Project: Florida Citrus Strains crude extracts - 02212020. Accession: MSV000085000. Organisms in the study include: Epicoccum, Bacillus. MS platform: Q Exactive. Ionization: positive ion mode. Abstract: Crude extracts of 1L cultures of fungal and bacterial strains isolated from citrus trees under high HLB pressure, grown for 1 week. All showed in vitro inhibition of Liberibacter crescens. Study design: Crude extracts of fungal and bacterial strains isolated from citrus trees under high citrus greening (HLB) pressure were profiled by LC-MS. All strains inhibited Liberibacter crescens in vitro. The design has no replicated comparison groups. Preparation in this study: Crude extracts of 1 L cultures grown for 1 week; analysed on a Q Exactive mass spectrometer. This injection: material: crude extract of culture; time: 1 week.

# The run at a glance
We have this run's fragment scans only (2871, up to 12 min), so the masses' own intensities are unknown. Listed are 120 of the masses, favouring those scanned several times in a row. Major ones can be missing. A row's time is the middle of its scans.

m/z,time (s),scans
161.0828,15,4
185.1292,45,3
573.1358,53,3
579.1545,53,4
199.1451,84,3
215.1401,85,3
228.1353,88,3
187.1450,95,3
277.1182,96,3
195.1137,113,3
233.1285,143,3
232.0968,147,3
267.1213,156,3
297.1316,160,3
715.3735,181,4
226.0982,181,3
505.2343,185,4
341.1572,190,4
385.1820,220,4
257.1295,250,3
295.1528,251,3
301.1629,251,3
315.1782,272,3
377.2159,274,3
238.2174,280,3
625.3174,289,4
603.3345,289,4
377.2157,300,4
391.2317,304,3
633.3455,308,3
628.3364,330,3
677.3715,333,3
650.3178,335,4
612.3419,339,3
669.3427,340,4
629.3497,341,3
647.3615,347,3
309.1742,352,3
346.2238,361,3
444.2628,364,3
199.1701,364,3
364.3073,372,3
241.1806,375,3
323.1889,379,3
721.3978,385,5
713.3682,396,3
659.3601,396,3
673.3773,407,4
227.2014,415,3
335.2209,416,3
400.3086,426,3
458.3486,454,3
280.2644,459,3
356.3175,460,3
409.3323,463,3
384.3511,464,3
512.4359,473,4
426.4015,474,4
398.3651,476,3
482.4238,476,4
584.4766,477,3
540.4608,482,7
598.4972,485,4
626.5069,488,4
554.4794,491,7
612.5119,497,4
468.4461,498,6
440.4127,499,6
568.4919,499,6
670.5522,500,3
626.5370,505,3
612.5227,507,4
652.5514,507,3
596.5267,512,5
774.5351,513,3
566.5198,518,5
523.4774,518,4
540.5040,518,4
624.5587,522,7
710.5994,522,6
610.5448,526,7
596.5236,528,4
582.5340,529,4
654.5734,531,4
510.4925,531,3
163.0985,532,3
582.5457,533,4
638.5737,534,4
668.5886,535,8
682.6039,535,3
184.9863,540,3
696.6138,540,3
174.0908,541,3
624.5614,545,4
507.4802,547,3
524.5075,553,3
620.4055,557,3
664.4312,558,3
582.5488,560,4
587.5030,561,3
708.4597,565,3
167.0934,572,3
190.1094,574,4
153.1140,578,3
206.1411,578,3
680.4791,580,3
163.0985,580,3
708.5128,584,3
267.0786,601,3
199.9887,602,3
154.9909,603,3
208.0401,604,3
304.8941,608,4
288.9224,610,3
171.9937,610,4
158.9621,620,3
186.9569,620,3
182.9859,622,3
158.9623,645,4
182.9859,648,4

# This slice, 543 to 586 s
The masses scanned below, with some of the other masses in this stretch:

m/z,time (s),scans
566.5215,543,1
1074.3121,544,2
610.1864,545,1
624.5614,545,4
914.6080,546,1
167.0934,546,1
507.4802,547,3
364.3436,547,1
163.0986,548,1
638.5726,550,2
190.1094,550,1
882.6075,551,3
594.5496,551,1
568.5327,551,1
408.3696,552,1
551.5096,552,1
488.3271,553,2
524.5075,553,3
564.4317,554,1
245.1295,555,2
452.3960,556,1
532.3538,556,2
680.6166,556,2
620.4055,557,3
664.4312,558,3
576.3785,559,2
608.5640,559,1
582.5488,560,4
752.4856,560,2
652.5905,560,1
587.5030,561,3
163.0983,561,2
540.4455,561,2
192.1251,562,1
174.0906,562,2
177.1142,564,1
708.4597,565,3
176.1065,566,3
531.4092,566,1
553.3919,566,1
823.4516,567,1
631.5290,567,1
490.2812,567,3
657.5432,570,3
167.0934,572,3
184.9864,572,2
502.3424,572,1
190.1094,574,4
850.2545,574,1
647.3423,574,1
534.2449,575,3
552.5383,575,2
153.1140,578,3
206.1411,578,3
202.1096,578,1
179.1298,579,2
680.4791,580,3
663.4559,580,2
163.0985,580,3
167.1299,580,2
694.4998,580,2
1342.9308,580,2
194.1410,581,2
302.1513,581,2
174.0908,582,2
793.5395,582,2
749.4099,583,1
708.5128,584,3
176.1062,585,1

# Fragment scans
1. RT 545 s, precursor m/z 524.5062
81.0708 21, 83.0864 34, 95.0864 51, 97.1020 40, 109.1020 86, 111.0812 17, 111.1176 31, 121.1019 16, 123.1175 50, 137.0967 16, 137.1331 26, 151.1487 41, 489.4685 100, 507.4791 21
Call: The ion is C33H66NO3+.
Peaks: 81.0708 C6H9+; 83.0864 C6H11+; 95.0864 C7H11+; 97.1020 C7H13+; 109.1020 C8H13+; 111.0812 C7H11O+; 111.1176 C8H15+; 121.1019 C9H13+; 123.1175 C9H15+; 137.0967 C9H13O+; 137.1331 C10H17+; 151.1487 C11H19+; 489.4685 C33H61O2+; 507.4791 C33H63O3+

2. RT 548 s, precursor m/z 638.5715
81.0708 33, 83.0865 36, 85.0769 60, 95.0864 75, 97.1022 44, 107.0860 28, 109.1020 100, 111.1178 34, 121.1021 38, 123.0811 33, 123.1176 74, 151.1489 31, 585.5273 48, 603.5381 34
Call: C39H76NO5+; most likely C39H72O5 as [M+NH4]+. No structure assigned.
Peaks: 81.0708 C6H9+; 83.0865 C6H11+; 95.0864 C7H11+; 97.1022 C7H13+; 107.0860 C8H11+; 109.1020 C8H13+; 111.1178 C8H15+; 121.1021 C9H13+; 123.0811 C8H11O+; 123.1176 C9H15+; 151.1489 C11H19+; 585.5273 C39H69O3+; 603.5381 C39H71O4+

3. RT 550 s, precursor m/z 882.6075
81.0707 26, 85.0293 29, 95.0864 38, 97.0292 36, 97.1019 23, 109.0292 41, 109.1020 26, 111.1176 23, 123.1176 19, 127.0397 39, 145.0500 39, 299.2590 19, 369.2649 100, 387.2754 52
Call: By mass alone: 127.0397 C6H7O3+, 123.1176 C9H15+, 111.1176 C8H15+, 109.1020 C8H13+, 109.0292 C6H5O2+, 97.1019 C7H13+, 97.0292 C5H5O2+, 95.0864 C7H11+, 85.0293 C4H5O2+, 81.0707 C6H9+.

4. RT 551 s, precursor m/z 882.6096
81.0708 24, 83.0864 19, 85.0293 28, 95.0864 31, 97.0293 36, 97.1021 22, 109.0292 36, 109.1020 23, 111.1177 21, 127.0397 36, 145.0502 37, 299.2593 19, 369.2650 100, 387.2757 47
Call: By mass alone: 127.0397 C6H7O3+, 111.1177 C8H15+, 109.1020 C8H13+, 109.0292 C6H5O2+, 97.1021 C7H13+, 97.0293 C5H5O2+, 95.0864 C7H11+, 85.0293 C4H5O2+, 83.0864 C6H11+, 81.0708 C6H9+.

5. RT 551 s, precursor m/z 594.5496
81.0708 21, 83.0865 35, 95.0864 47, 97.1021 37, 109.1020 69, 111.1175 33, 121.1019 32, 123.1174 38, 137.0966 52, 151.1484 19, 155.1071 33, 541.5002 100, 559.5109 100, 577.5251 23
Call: Precursor loses NH3 to 577.5251. Candidate ion formulas, none certain: C37H72NO4+, score 0.68. The first would be C37H68O4 as [M+NH4]+. Under C37H72NO4+: fragment formulas: 559.5109 C37H67O3+, 541.5002 C37H65O2+, 155.1071 C9H15O2+, 151.1484 C11H19+, 137.0966 C9H13O+, 123.1174 C9H15+, 121.1019 C9H13+, 111.1175 C8H15+, 109.1020 C8H13+, 97.1021 C7H13+, 95.0864 C7H11+, 83.0865 C6H11+, 81.0708 C6H9+.

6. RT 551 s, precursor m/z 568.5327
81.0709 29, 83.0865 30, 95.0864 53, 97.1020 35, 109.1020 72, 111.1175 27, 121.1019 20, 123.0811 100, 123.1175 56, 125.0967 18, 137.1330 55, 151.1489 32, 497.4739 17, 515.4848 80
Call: The ion is best explained as C35H70NO4+.
Peaks: 81.0709 C6H9+; 83.0865 C6H11+; 95.0864 C7H11+; 97.1020 C7H13+; 109.1020 C8H13+; 111.1175 C8H15+; 121.1019 C9H13+; 123.0811 C8H11O+; 123.1175 C9H15+; 125.0967 C8H13O+; 137.1330 C10H17+; 151.1489 C11H19+; 497.4739 C35H61O+; 515.4848 C35H63O2+

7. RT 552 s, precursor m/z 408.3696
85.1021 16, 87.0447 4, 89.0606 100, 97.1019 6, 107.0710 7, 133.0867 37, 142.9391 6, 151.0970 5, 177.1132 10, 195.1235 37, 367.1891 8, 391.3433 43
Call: Tentatively 2-[2-[2-(2-tetradecoxyethoxy)ethoxy]ethoxy]ethanol, CCCCCCCCCCCCCCOCCOCCOCCOCCO or a related isomer (C22H46O5, [M+NH4]+). Likely class: Organooxygen compounds.
Peaks: 85.1021 C6H13+; 87.0447 C4H7O2+; 97.1019 C7H13+; 107.0710 C4H11O3+; 151.0970 C6H15O4+; 195.1235 C8H19O5+; 391.3433 C22H47O5+
Chance of each structure for C22H46O5 [M+NH4]+: 2-[2-[2-(2-tetradecoxyethoxy)ethoxy]ethoxy]ethanol, CCCCCCCCCCCCCCOCCOCCOCCOCCO 0.48; other 0.52

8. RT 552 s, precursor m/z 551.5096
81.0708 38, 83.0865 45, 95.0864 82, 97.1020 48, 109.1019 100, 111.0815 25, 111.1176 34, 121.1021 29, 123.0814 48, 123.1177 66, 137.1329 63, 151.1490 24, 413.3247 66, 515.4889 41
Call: Precursor loses 2 H2O to 515.4889. By mass alone: 151.1490 C11H19+, 137.1329 C10H17+, 123.1177 C9H15+, 123.0814 C8H11O+, 121.1021 C9H13+, 111.1176 C8H15+, 111.0815 C7H11O+, 109.1019 C8H13+, 97.1020 C7H13+, 95.0864 C7H11+, 83.0865 C6H11+, 81.0708 C6H9+.

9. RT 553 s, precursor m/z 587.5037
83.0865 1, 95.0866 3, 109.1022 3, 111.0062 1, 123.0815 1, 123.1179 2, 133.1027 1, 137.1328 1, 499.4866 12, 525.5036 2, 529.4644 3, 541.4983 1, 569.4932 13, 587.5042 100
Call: C36H68NaO4+; most likely C36H68O4 as [M+Na]+. No structure assigned. This ion alone may not settle the call.
Peaks: 83.0865 C6H11+; 95.0866 C7H11+; 109.1022 C8H13+; 111.0062 C3H4NaO3+; 123.0815 C8H11O+; 123.1179 C9H15+; 133.1027 C10H13+; 137.1328 C10H17+; 499.4866 C33H64NaO+; 525.5036 C35H66NaO+; 541.4983 C35H66NaO2+; 569.4932 C36H66NaO3+; 587.5042 precursor

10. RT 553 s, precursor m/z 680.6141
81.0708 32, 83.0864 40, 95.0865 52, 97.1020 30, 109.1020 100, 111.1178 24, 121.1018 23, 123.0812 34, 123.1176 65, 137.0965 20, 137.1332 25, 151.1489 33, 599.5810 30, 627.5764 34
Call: By mass alone: 151.1489 C11H19+, 137.1332 C10H17+, 137.0965 C9H13O+, 123.1176 C9H15+, 123.0812 C8H11O+, 121.1018 C9H13+, 111.1178 C8H15+, 109.1020 C8H13+, 97.1020 C7H13+, 95.0865 C7H11+, 83.0864 C6H11+, 81.0708 C6H9+.

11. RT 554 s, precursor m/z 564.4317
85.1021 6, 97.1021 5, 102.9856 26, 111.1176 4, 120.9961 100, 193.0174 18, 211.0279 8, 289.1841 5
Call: C30H62NO6S+; most likely C30H58O6S as [M+NH4]+. No structure assigned.
Peaks: 85.1021 C6H13+; 97.1021 C7H13+; 102.9856 C3H3O2S+; 111.1176 C8H15+; 120.9961 C3H5O3S+; 193.0174 C6H9O5S+; 211.0279 C6H11O6S+; 289.1841 C15H29O3S+
Chance of each structure for C30H58O6S [M+NH4]+: Propanoic acid, 3,3'-sulfonylbis-, didodecyl ester, CCCCCCCCCCCCOC(=O)CCS(=O)(=O)CCC(=O)OCCCCCCCCCCCC 0.46; other 0.54

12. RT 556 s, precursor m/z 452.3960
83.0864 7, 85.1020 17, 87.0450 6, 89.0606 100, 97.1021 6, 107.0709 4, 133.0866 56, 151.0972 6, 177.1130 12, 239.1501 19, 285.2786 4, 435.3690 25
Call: Tentatively CCCCCCCCCCCCCCOCCOCCOCCOCCOCCO or a related isomer (C24H50O6, [M+NH4]+). Likely class: Organooxygen compounds.
Peaks: 83.0864 C6H11+; 85.1020 C6H13+; 87.0450 C4H7O2+; 97.1021 C7H13+; 107.0709 C4H11O3+; 151.0972 C6H15O4+; 239.1501 C10H23O6+; 435.3690 C24H51O6+
Chance of each structure for C24H50O6 [M+NH4]+: CCCCCCCCCCCCCCOCCOCCOCCOCCOCCO 0.33; other 0.67

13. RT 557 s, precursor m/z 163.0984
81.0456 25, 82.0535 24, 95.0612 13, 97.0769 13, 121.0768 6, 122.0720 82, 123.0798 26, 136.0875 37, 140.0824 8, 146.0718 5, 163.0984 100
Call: The ion is C8H11N4+.
Peaks: 81.0456 C4H5N2+; 95.0612 C5H7N2+; 97.0769 C5H9N2+; 121.0768 C7H9N2+; 122.0720 C6H8N3+; 123.0798 C6H9N3+•; 136.0875 C7H10N3+; 146.0718 C8H8N3+; 163.0984 precursor

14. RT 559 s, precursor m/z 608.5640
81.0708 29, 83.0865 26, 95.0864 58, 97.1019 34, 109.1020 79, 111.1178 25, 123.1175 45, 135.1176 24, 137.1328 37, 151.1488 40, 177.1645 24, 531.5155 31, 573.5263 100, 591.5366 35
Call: C38H74NO4+; most likely C38H70O4 as [M+NH4]+. No structure assigned.
Peaks: 81.0708 C6H9+; 83.0865 C6H11+; 95.0864 C7H11+; 97.1019 C7H13+; 109.1020 C8H13+; 111.1178 C8H15+; 123.1175 C9H15+; 135.1176 C10H15+; 137.1328 C10H17+; 151.1488 C11H19+; 177.1645 C13H21+; 531.5155 C36H67O2+; 573.5263 C38H69O3+; 591.5366 C38H71O4+

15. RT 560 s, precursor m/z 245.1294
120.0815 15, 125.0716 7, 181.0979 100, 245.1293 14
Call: The ion is C14H17N2O2+. Likely class: Carboxylic acids and derivatives.
Peaks: 120.0815 C8H10N+; 125.0716 C6H9N2O+; 181.0979 C9H13N2O2+; 245.1293 precursor

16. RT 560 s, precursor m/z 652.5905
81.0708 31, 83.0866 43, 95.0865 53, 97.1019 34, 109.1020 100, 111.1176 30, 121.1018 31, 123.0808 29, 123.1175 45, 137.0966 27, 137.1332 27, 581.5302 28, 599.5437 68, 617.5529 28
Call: Tentative composition C40H78NO5+.
Peaks: 81.0708 C6H9+; 83.0866 C6H11+; 95.0865 C7H11+; 97.1019 C7H13+; 109.1020 C8H13+; 111.1176 C8H15+; 121.1018 C9H13+; 123.0808 C8H11O+; 123.1175 C9H15+; 137.0966 C9H13O+; 137.1332 C10H17+; 581.5302 C40H69O2+; 599.5437 C40H71O3+; 617.5529 C40H73O4+

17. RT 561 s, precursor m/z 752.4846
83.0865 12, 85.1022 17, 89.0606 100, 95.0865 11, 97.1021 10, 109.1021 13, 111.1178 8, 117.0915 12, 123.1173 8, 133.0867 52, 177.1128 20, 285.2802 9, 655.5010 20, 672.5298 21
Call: Tentatively CCCCCCCCCCCCCCOCCOCCOCCOCCOCCOCCOCCOCCOCCOCCOS(=O)(=O)O or a related isomer (C34H70O14S, [M+NH4]+).
Peaks: 83.0865 C6H11+; 85.1022 C6H13+; 89.0606 C4H9O2+; 95.0865 C7H11+; 97.1021 C7H13+; 109.1021 C8H13+; 111.1178 C8H15+; 117.0915 C6H13O2+; 123.1173 C9H15+; 133.0867 C6H13O3+; 177.1128 C8H17O4+; 285.2802 C18H37O2+; 655.5010 C34H71O11+

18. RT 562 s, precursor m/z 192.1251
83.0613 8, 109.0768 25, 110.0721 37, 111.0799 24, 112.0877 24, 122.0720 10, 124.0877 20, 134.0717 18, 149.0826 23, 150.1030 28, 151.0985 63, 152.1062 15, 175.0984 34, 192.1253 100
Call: The ion is C9H14N5+.
Peaks: 83.0613 C4H7N2+; 109.0768 C6H9N2+; 110.0721 C5H8N3+; 112.0877 C5H10N3+; 122.0720 C6H8N3+; 124.0877 C6H10N3+; 134.0717 C7H8N3+; 149.0826 C7H9N4+; 150.1030 C8H12N3+; 151.0985 C7H11N4+; 152.1062 C7H12N4+•; 175.0984 C9H11N4+; 192.1253 precursor

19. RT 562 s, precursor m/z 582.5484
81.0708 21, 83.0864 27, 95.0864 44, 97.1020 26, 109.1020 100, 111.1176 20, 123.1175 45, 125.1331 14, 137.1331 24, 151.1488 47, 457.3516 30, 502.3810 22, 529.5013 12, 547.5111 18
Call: Comes out with scan 9, and together they fit one molecule, C36H68O4, as [M+Na]+ there and [M+NH4]+ here. That would make the ion C36H72NO4+.
Peaks: 81.0708 C6H9+; 83.0864 C6H11+; 95.0864 C7H11+; 97.1020 C7H13+; 109.1020 C8H13+; 111.1176 C8H15+; 123.1175 C9H15+; 125.1331 C9H17+; 137.1331 C10H17+; 151.1488 C11H19+; 529.5013 C36H65O2+; 547.5111 C36H67O3+

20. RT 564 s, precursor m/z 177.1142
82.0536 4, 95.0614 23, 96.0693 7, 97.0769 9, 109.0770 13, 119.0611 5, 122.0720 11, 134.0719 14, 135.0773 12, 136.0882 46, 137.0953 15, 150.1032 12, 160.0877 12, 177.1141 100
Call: The ion is C9H13N4+.
Peaks: 95.0614 C5H7N2+; 97.0769 C5H9N2+; 109.0770 C6H9N2+; 119.0611 C7H7N2+; 122.0720 C6H8N3+; 134.0719 C7H8N3+; 136.0882 C7H10N3+; 137.0953 C7H11N3+•; 150.1032 C8H12N3+; 160.0877 C9H10N3+; 177.1141 precursor

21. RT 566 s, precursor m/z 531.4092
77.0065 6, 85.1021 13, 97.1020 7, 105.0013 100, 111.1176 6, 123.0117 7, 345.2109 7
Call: C30H59O5S+; most likely C30H58O5S as [M+H]+. No structure assigned. Likely class: Carboxylic acids and derivatives.
Peaks: 77.0065 C2H5OS+; 85.1021 C6H13+; 97.1020 C7H13+; 105.0013 C3H5O2S+; 111.1176 C8H15+; 123.0117 C3H7O3S+; 345.2109 C18H33O4S+
Chance of each structure for C30H58O5S [M+H]+: Didodecyl 3,3'-sulphinylbispropionate, CCCCCCCCCCCCOC(=O)CC[S+]([O-])CCC(=O)OCCCCCCCCCCCC 0.44; CCCCCCCCCCCCOC(=O)CCSCCC(=O)OCCCCCCC(O)CCCCC 0.04; CCCCCCCCCCCCOC(=O)CCSCC(O)C(=O)OCCCCCCCCCCCC 0.03; CCCCCCCCCCCCOC(=O)CCSCCC(=O)OCCCCCCCCCCCCO (in silico) 0.03; other 0.46

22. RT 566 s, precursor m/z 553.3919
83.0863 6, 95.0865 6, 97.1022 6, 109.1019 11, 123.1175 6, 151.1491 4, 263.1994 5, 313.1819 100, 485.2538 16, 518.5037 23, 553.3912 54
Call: Elutes with scan 21, and the two masses fit one molecule, C30H58O5S, as [M+H]+ there and [M+Na]+ here. That would make the ion C30H58NaO5S+.
Peaks: 83.0863 C6H11+; 95.0865 C7H11+; 97.1022 C7H13+; 109.1019 C8H13+; 123.1175 C9H15+; 151.1491 C11H19+; 263.1994 C15H28NaO2+; 313.1819 C15H30NaO3S+; 553.3912 precursor

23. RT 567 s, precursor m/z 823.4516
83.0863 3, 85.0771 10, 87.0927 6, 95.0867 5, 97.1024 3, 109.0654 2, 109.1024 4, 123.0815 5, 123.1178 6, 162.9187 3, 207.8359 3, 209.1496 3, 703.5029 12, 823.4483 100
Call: By mass alone: 123.1178 C9H15+, 123.0815 C8H11O+, 109.0654 C7H9O+, 87.0927 C4H11N2+, 83.0863 C6H11+.

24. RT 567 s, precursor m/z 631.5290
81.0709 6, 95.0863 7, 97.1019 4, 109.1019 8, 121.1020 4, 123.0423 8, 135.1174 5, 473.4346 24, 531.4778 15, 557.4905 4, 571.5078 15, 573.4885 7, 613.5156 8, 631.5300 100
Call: Precursor loses C2H4O2 to 571.5078. Candidate ion formulas, none certain: C35H71N2O7+, score 0.81. The first would be C35H70N2O7 as [M+H]+. Under C35H71N2O7+: peaks explained: 613.5156 C35H69N2O6+, 573.4885 C32H65N2O6+, 571.5078 C33H67N2O5+, 557.4905 C32H65N2O5+, 531.4778 C30H63N2O5+, 473.4346 C27H57N2O4+, 135.1174 C10H15+, 121.1020 C9H13+, 109.1019 C8H13+, 97.1019 C7H13+, 95.0863 C7H11+, 81.0709 C6H9+.

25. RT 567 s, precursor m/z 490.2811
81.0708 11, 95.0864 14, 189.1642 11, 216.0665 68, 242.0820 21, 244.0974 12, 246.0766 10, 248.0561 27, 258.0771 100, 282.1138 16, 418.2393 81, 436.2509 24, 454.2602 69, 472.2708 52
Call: The ion is C27H40NO7+.
Peaks: 81.0708 C6H9+; 95.0864 C7H11+; 189.1642 C14H21+; 216.0665 C12H10NO3+; 242.0820 C14H12NO3+; 244.0974 C14H14NO3+; 246.0766 C13H12NO4+; 248.0561 C12H10NO5+; 258.0771 C14H12NO4+; 418.2393 C27H32NO3+; 436.2509 C27H34NO4+; 454.2602 C27H36NO5+; 472.2708 C27H38NO6+

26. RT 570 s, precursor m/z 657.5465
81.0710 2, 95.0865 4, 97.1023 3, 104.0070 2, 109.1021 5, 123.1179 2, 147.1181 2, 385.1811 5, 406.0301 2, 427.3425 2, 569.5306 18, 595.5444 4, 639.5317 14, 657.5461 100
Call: By mass alone: 147.1181 C11H15+, 123.1179 C9H15+, 109.1021 C8H13+, 97.1023 C7H13+, 95.0865 C7H11+.

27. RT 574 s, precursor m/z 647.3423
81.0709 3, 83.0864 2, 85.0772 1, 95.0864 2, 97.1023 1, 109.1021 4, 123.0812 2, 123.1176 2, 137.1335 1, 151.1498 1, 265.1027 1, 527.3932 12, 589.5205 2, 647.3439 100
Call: By mass alone: 137.1335 C10H17+, 123.1176 C9H15+, 123.0812 C8H11O+, 109.1021 C8H13+, 97.1023 C7H13+, 95.0864 C7H11+, 83.0864 C6H11+, 81.0709 C6H9+.

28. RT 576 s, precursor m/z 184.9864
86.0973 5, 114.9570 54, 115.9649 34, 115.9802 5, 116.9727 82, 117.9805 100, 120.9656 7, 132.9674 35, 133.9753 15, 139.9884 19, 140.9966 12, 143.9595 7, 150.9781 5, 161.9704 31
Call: Likely inorganic or metal-containing ion.

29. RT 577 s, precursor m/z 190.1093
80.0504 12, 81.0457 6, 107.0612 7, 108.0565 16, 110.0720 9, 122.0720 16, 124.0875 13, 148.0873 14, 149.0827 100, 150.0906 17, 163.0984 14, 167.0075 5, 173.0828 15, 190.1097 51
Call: The ion is C9H12N5+.
Peaks: 80.0504 C5H6N+; 81.0457 C4H5N2+; 107.0612 C6H7N2+; 108.0565 C5H6N3+; 110.0720 C5H8N3+; 122.0720 C6H8N3+; 124.0875 C6H10N3+; 148.0873 C8H10N3+; 149.0827 C7H9N4+; 150.0906 C7H10N4+•; 163.0984 C8H11N4+; 173.0828 C9H9N4+; 190.1097 precursor

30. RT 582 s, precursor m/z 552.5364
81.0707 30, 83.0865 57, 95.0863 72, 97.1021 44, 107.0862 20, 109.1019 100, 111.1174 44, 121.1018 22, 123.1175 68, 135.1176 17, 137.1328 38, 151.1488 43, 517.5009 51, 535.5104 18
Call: Tentative composition C35H70NO3+.
Peaks: 81.0707 C6H9+; 83.0865 C6H11+; 95.0863 C7H11+; 97.1021 C7H13+; 107.0862 C8H11+; 109.1019 C8H13+; 111.1174 C8H15+; 121.1018 C9H13+; 123.1175 C9H15+; 135.1176 C10H15+; 137.1328 C10H17+; 151.1488 C11H19+; 517.5009 C35H65O2+; 535.5104 C35H67O3+

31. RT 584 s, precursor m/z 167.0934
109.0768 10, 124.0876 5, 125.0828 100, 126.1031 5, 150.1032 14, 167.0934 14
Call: C7H11N4O+; most likely C7H10N4O as [M+H]+. No structure assigned. Likely class: Organonitrogen compounds.
Peaks: 109.0768 C6H9N2+; 124.0876 C6H10N3+; 125.0828 C5H9N4+; 167.0934 precursor
Chance of each structure for C7H10N4O [M+H]+: CC(=O)Nc1nc(C)nc(C)n1 (in silico) 0.06; CC(=O)Nc1nnc(C)c(C)n1 (in silico) 0.05; N-[6-(methylamino)pyrimidin-4-yl]acetamide, CNc1cc(NC(C)=O)ncn1 0.04; other 0.85

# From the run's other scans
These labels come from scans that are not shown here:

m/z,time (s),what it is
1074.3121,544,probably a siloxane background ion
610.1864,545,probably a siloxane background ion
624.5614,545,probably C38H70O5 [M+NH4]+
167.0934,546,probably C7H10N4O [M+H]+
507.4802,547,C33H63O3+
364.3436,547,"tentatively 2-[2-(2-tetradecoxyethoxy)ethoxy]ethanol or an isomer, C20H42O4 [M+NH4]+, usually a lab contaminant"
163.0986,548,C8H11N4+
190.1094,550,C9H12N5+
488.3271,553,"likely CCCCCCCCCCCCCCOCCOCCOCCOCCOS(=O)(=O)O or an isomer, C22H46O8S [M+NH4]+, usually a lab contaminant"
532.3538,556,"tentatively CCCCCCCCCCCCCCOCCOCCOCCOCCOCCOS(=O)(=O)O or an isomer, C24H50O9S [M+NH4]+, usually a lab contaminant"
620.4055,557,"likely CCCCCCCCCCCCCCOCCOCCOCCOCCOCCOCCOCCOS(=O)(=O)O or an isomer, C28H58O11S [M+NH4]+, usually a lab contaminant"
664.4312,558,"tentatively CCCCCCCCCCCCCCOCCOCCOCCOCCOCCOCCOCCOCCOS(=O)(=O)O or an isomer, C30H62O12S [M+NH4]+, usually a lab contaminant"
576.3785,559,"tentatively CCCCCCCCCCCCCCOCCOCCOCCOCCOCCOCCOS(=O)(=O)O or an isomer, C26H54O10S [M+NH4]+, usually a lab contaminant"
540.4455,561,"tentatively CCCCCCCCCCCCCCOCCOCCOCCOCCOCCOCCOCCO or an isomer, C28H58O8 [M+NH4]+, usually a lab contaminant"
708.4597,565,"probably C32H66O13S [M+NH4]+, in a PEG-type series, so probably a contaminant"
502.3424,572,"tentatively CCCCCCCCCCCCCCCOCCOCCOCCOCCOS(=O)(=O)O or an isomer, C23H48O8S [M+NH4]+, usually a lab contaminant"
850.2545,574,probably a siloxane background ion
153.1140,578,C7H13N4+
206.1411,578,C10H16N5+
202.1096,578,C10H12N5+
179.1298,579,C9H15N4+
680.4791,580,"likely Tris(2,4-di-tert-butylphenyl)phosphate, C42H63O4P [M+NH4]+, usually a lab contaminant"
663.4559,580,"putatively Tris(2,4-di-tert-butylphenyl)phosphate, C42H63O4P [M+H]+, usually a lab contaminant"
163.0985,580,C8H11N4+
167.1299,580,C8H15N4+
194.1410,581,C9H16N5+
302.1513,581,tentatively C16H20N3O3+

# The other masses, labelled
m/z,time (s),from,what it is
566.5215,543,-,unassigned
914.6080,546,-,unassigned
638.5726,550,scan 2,probably C39H72O5 [M+NH4]+
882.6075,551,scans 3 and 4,unassigned
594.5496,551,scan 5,unassigned
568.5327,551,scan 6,C35H70NO4+
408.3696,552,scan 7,"tentatively 2-[2-[2-(2-tetradecoxyethoxy)ethoxy]ethoxy]ethanol or an isomer, C22H46O5 [M+NH4]+, usually a lab contaminant"
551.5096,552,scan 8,unassigned
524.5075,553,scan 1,C33H66NO3+
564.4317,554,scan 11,probably C30H58O6S [M+NH4]+
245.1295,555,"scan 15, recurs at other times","C14H17N2O2+ (perhaps background, or a peak's tail)"
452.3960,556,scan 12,"tentatively CCCCCCCCCCCCCCOCCOCCOCCOCCOCCO or an isomer, C24H50O6 [M+NH4]+, usually a lab contaminant"
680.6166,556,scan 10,unassigned
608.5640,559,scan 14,probably C38H70O4 [M+NH4]+
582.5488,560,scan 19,probably C36H68O4 [M+NH4]+
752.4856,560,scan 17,"tentatively CCCCCCCCCCCCCCOCCOCCOCCOCCOCCOCCOCCOCCOCCOCCOS(=O)(=O)O or an isomer, C34H70O14S [M+NH4]+, usually a lab contaminant"
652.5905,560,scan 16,tentatively C40H78NO5+
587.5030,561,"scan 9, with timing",probably [M+Na]+ of the molecule that gives 582.5488 (C36H68O4)
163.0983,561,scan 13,C8H11N4+
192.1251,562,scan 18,C9H14N5+
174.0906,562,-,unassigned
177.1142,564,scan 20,C9H13N4+
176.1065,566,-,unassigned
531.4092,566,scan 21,probably C30H58O5S [M+H]+
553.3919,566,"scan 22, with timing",probably [M+Na]+ of the molecule that gives 531.4092 (C30H58O5S)
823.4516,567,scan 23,unassigned
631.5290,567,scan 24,unassigned
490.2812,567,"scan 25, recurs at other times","C27H40NO7+ (perhaps background, or a peak's tail)"
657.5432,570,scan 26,unassigned
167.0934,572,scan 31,probably C7H10N4O [M+H]+
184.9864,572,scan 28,probably an inorganic or metal-containing ion
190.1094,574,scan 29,C9H12N5+
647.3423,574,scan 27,unassigned
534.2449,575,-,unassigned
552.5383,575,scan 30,tentatively C35H70NO3+
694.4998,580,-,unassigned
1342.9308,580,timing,"probably [2M+NH4]+ of the molecule that gives 663.4559 (putatively Tris(2,4-di-tert-butylphenyl)phosphate), usually a lab contaminant"
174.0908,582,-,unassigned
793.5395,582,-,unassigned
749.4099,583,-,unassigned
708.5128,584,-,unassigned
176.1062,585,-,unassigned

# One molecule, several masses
- At 560 s, 2 masses probably come from one molecule, C36H68O4: 582.5488 [M+NH4]+ and 587.5030 [M+Na]+.
- At 566 s, 2 masses probably come from one molecule, C30H58O5S: 531.4092 [M+H]+ and 553.3919 [M+Na]+.
- At 580 s, 2 masses probably come from one molecule, putatively Tris(2,4-di-tert-butylphenyl)phosphate (C42H63O4P), usually a lab contaminant: 663.4559 [M+H]+ and 1342.9308 [2M+NH4]+.